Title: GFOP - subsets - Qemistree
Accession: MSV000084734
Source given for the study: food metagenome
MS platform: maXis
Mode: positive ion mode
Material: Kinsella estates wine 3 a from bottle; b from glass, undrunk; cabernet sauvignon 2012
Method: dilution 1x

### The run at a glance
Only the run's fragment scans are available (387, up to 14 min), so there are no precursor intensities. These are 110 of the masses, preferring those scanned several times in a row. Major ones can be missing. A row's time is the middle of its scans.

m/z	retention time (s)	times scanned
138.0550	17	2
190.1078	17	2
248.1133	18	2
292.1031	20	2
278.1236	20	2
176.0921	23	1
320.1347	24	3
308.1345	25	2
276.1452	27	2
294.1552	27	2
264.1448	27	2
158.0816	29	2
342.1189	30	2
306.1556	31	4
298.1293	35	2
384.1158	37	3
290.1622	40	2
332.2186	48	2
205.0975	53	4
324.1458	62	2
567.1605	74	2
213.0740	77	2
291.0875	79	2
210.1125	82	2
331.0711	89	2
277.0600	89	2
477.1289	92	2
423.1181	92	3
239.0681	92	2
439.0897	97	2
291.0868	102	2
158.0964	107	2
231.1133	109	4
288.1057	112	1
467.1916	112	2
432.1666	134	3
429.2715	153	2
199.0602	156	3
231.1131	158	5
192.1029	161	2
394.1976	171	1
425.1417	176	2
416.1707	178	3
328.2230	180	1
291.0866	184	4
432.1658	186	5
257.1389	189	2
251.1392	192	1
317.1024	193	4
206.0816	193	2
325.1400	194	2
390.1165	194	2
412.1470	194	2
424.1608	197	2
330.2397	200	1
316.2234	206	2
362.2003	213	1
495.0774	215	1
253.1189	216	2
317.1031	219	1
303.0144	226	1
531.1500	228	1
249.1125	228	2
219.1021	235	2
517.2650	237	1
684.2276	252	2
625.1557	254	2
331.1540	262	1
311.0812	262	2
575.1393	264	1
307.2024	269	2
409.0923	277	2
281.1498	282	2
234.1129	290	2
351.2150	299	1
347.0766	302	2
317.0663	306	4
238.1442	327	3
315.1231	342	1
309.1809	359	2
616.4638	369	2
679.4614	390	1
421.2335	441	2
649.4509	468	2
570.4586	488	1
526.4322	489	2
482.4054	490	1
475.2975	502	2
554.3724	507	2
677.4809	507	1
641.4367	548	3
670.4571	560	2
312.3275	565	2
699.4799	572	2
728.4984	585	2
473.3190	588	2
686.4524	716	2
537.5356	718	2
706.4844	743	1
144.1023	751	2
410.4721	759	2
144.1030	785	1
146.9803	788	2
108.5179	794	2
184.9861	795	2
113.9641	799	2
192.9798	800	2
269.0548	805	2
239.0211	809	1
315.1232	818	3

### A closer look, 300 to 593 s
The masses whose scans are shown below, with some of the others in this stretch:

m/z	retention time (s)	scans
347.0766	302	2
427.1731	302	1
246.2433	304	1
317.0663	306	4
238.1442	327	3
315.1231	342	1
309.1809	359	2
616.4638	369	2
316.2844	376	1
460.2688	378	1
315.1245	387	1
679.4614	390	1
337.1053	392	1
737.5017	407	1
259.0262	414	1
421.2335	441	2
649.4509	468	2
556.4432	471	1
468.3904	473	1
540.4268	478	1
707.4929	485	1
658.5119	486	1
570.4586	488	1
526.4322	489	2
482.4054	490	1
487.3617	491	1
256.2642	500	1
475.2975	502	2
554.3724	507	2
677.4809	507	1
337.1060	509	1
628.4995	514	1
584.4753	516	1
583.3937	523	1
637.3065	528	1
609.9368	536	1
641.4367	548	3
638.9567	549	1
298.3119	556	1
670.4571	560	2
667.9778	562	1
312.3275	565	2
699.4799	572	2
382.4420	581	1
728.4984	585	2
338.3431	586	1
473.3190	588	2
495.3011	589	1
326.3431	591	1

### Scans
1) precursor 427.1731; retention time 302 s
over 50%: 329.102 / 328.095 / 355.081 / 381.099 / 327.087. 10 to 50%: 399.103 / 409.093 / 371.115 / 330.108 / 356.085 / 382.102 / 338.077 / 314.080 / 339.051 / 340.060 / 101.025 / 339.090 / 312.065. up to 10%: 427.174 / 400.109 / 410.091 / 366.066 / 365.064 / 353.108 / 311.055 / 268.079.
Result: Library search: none. No formula scored well.

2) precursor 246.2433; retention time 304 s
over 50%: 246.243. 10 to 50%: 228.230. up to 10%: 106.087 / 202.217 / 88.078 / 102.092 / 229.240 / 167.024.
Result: Ion formula C14H32NO2+; adduct and structure open. A better scan would help confirm this.

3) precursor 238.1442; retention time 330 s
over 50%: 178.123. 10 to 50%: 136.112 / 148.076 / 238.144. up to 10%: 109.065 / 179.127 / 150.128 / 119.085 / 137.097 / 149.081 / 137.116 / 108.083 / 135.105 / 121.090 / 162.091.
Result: Likely formula C13H19NO3 ([M+H]+, ion C13H20NO3+).
Peaks: 238.144 = precursor; 178.123 = C11H16NO+ loss of C2H4O2; 150.128 = C10H16N+ loss of C3H4O3; 148.076 = C9H10NO+ loss of C4H10O2; 136.112 = C9H14N+; 109.065 = C7H9O+

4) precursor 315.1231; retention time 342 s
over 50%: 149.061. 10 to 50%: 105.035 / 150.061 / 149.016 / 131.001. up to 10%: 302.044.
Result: [M+H]+ of C18H18O5; best candidate, uncertain: Diethylene glycol dibenzoate, O=C(OCCOCCOC(=O)c1ccccc1)c1ccccc1.
Peaks: 149.061 = C9H9O2+
Ranked candidates for C18H18O5 [M+H]+: Diethylene glycol dibenzoate, O=C(OCCOCCOC(=O)c1ccccc1)c1ccccc1: 68%; not listed: 32%

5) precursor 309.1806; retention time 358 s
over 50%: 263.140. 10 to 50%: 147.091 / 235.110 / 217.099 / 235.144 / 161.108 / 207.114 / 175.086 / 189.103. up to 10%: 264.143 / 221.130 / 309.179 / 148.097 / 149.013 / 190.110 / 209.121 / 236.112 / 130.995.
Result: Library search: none. No formula scored well. Mass differences fit C2H6O to 263.140. By mass alone: 161.108 C10H13N2+, 148.097 C6H14NO3+.

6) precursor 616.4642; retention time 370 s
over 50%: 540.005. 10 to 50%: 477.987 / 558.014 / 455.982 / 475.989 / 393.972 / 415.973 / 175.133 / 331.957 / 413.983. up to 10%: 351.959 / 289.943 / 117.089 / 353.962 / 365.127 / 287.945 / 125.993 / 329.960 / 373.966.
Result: Best ion formula, uncertain: C30H66NO11+. A better scan would help confirm this. Much of the strong signal is not assigned to this ion.

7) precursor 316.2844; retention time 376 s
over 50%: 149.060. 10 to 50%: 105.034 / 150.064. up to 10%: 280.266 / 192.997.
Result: Best ion formula, uncertain: C18H38NO3+.

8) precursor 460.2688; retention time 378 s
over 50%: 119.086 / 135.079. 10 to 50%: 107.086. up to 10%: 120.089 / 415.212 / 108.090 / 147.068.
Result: Best ion formula, uncertain: C26H38NO6+. A better scan would help confirm this.
Peaks: 415.212 = C24H31O6+ loss of C2H7N; 119.086 = C9H11+; 107.086 = C8H11+

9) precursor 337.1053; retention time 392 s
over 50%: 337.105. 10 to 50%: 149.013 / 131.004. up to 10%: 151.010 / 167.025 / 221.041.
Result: Ion formula C18H18NaO5+; adduct and structure open. This ion alone may not settle the call.

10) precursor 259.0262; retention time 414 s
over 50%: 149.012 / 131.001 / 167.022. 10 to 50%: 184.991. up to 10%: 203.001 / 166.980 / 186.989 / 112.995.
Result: Reads as metal adduct ion.

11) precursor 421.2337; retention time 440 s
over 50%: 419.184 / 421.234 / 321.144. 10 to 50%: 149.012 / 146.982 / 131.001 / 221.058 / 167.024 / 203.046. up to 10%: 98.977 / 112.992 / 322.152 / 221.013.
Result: Ion formula C18H39NaO7P+; adduct and structure open. A better scan would help confirm this.

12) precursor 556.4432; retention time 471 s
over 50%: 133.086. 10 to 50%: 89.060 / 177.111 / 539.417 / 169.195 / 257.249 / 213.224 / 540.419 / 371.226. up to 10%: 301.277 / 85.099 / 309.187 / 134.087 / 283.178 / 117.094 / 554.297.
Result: [M+NH4]+ of C28H58O9; a weak lead is Octaethylene glycol monododecyl ether, CCCCCCCCCCCCOCCOCCOCCOCCOCCOCCOCCOCCO or something close to it. Likely class: Organooxygen compounds.
Peaks: 539.417 = C28H59O9+ loss of NH3; 257.249 = C16H33O2+; 169.195 = C12H25+; 133.086 = C6H13O3+; 89.060 = C4H9O2+

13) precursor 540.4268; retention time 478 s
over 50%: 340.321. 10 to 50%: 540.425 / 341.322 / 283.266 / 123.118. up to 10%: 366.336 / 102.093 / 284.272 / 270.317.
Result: Likely formula C31H57NO6 ([M+H]+, ion C31H58NO6+). Likely class: Fatty Acyls.
Peaks: 540.425 = precursor; 340.321 = C21H42NO2+; 270.317 = C18H40N+; 123.118 = C9H15+
Ranked candidates for C31H57NO6 [M+H]+: CCCCCCCCCCCCCCCC(=O)OCCN1C(C)(C)CC(OC(=O)CCC(=O)O)CC1(C)C (in silico): 23%; not listed: 77%

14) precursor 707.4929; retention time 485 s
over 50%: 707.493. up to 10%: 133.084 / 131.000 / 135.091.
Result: Ion formula C35H72NaO12+; adduct and structure open. This ion alone may not settle the call.

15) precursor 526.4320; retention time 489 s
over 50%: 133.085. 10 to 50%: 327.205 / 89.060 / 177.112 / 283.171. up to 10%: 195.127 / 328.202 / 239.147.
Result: Best ion formula, uncertain: C27H60NO8+. A better scan would help confirm this.

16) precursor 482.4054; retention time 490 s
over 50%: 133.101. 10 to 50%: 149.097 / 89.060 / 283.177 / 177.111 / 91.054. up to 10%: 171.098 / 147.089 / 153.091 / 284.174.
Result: Best ion formula, uncertain: C25H56NO7+.
Peaks: 283.177 = C12H27O7+; 153.091 = C9H13O2+; 149.097 = C10H13O+; 133.101 = C10H13+; 91.054 = C7H7+
Ranked candidates for C25H52O7 [M+NH4]+: CCCCCCCCCCCCCOCCOCCOCCOCCOCCOCCO: 25%; CCCCCCCCCCCC(C)OCCOCCOCCOCCOCCOCCO (in silico): 5%; not listed: 70%

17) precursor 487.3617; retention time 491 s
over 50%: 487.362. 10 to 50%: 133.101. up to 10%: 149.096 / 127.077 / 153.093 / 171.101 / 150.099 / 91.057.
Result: Likely formula C25H52O7 ([M+Na]+, ion C25H52NaO7+). This ion alone may not settle the call.
Peaks: 487.362 = precursor; 171.101 = C9H15O3+; 149.096 = C10H13O+; 133.101 = C10H13+

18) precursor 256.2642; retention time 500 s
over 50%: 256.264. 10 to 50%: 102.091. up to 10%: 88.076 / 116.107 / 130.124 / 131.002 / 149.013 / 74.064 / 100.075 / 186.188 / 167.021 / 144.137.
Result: [M+H]+ of C16H33NO; a weak lead is amylamine-C11:0, CCCCCCCCCCC(=O)NCCCCC or something close to it. Likely class: Fatty Acyls. A better scan would help confirm this.
Peaks: 256.264 = precursor; 116.107 = C6H14NO+; 102.091 = C5H12NO+; 100.075 = C5H10NO+; 88.076 = C4H10NO+

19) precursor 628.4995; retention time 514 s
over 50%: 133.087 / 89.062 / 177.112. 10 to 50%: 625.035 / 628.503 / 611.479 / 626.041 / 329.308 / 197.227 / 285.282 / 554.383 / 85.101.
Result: Best ion formula, uncertain: C32H70NO10+. Likely class: Organooxygen compounds. A better scan would help confirm this.
Peaks: 628.503 = precursor; 329.308 = C23H39N+•; 197.227 = C14H29+; 177.112 = C8H17O4+; 133.087 = C6H13O3+; 85.101 = C6H13+

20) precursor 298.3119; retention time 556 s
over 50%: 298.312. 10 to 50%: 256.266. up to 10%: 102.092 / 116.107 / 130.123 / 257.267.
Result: Likely formula C19H39NO ([M+H]+, ion C19H40NO+).

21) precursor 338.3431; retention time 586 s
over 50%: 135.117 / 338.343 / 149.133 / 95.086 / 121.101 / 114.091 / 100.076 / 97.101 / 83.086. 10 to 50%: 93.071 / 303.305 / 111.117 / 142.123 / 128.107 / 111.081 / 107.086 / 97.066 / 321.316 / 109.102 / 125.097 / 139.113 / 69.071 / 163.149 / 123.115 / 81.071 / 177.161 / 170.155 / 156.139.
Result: Likely formula C22H43NO ([M+H]+, ion C22H44NO+).
Peaks: 338.343 = precursor; 321.316 = C22H41O+ loss of NH3; 303.305 = C22H39+ loss of H2O + NH3; 170.155 = C10H20NO+; 163.149 = C12H19+; 156.139 = C9H18NO+; 149.133 = C11H17+; 142.123 = C8H16NO+; 139.113 = C9H15O+; 135.117 = C10H15+; 128.107 = C7H14NO+; 125.097 = C8H13O+; 121.101 = C9H13+; 114.091 = C6H12NO+; 111.117 = C8H15+; 111.081 = C7H11O+; 109.102 = C8H13+; 107.086 = C8H11+; 100.076 = C5H10NO+; 97.101 = C7H13+; 97.066 = C6H9O+; 95.086 = C7H11+; 93.071 = C7H9+; 83.086 = C6H11+; 69.071 = C5H9+

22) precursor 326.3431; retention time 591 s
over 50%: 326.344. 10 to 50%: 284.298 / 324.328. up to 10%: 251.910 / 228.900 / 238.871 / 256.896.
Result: Ion formula C21H44NO+; adduct and structure open. A better scan would help confirm this.

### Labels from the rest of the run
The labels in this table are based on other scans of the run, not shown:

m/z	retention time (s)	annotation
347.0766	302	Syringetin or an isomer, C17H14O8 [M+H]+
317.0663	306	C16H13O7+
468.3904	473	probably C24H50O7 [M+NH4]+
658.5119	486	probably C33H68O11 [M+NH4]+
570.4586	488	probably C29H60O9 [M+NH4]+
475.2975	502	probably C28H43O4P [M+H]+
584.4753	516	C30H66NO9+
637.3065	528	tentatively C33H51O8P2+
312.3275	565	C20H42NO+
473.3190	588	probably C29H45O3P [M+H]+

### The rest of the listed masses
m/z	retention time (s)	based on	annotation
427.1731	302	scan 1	not assigned
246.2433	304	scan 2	probably C14H32NO2+
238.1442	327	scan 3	probably C13H19NO3 [M+H]+
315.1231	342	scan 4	tentatively Diethylene glycol dibenzoate, C18H18O5 [M+H]+, usually a lab contaminant
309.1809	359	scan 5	not assigned
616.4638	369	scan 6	tentatively C30H66NO11+ (the spectrum may be mixed)
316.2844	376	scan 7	tentatively C18H38NO3+
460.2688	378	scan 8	tentatively C26H38NO6+
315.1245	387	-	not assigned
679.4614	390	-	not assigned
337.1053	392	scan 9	probably C18H18NaO5+
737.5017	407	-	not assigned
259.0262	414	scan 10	probably a metal adduct ion
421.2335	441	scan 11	probably C18H39NaO7P+
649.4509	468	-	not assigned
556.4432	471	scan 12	tentatively Octaethylene glycol monododecyl ether or an isomer, C28H58O9 [M+NH4]+, usually a lab contaminant
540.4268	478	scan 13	probably C31H57NO6 [M+H]+
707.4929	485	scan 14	probably C35H72NaO12+
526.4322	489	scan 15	tentatively C27H60NO8+
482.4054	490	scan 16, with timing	probably [M+NH4]+ of the molecule that gives 487.3617 (C25H52O7)
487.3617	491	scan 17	probably C25H52O7 [M+Na]+
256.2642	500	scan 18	tentatively amylamine-C11:0 or an isomer, C16H33NO [M+H]+
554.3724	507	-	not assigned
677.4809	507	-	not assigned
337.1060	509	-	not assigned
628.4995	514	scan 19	tentatively C32H70NO10+
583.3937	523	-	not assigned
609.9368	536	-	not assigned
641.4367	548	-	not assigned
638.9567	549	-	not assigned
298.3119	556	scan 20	probably C19H39NO [M+H]+
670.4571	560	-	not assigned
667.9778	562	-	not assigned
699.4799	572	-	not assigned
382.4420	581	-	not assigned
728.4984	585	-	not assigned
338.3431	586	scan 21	probably C22H43NO [M+H]+
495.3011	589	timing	probably [M+Na]+ of the molecule that gives 473.3190 (C29H45O3P)
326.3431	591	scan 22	probably C21H44NO+

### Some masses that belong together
- At 491 s, 2 masses probably come from one molecule, C25H52O7: 487.3617 [M+Na]+ and 482.4054 [M+NH4]+.
- At 588 s, 2 masses probably come from one molecule, C29H45O3P: 473.3190 [M+H]+ and 495.3011 [M+Na]+.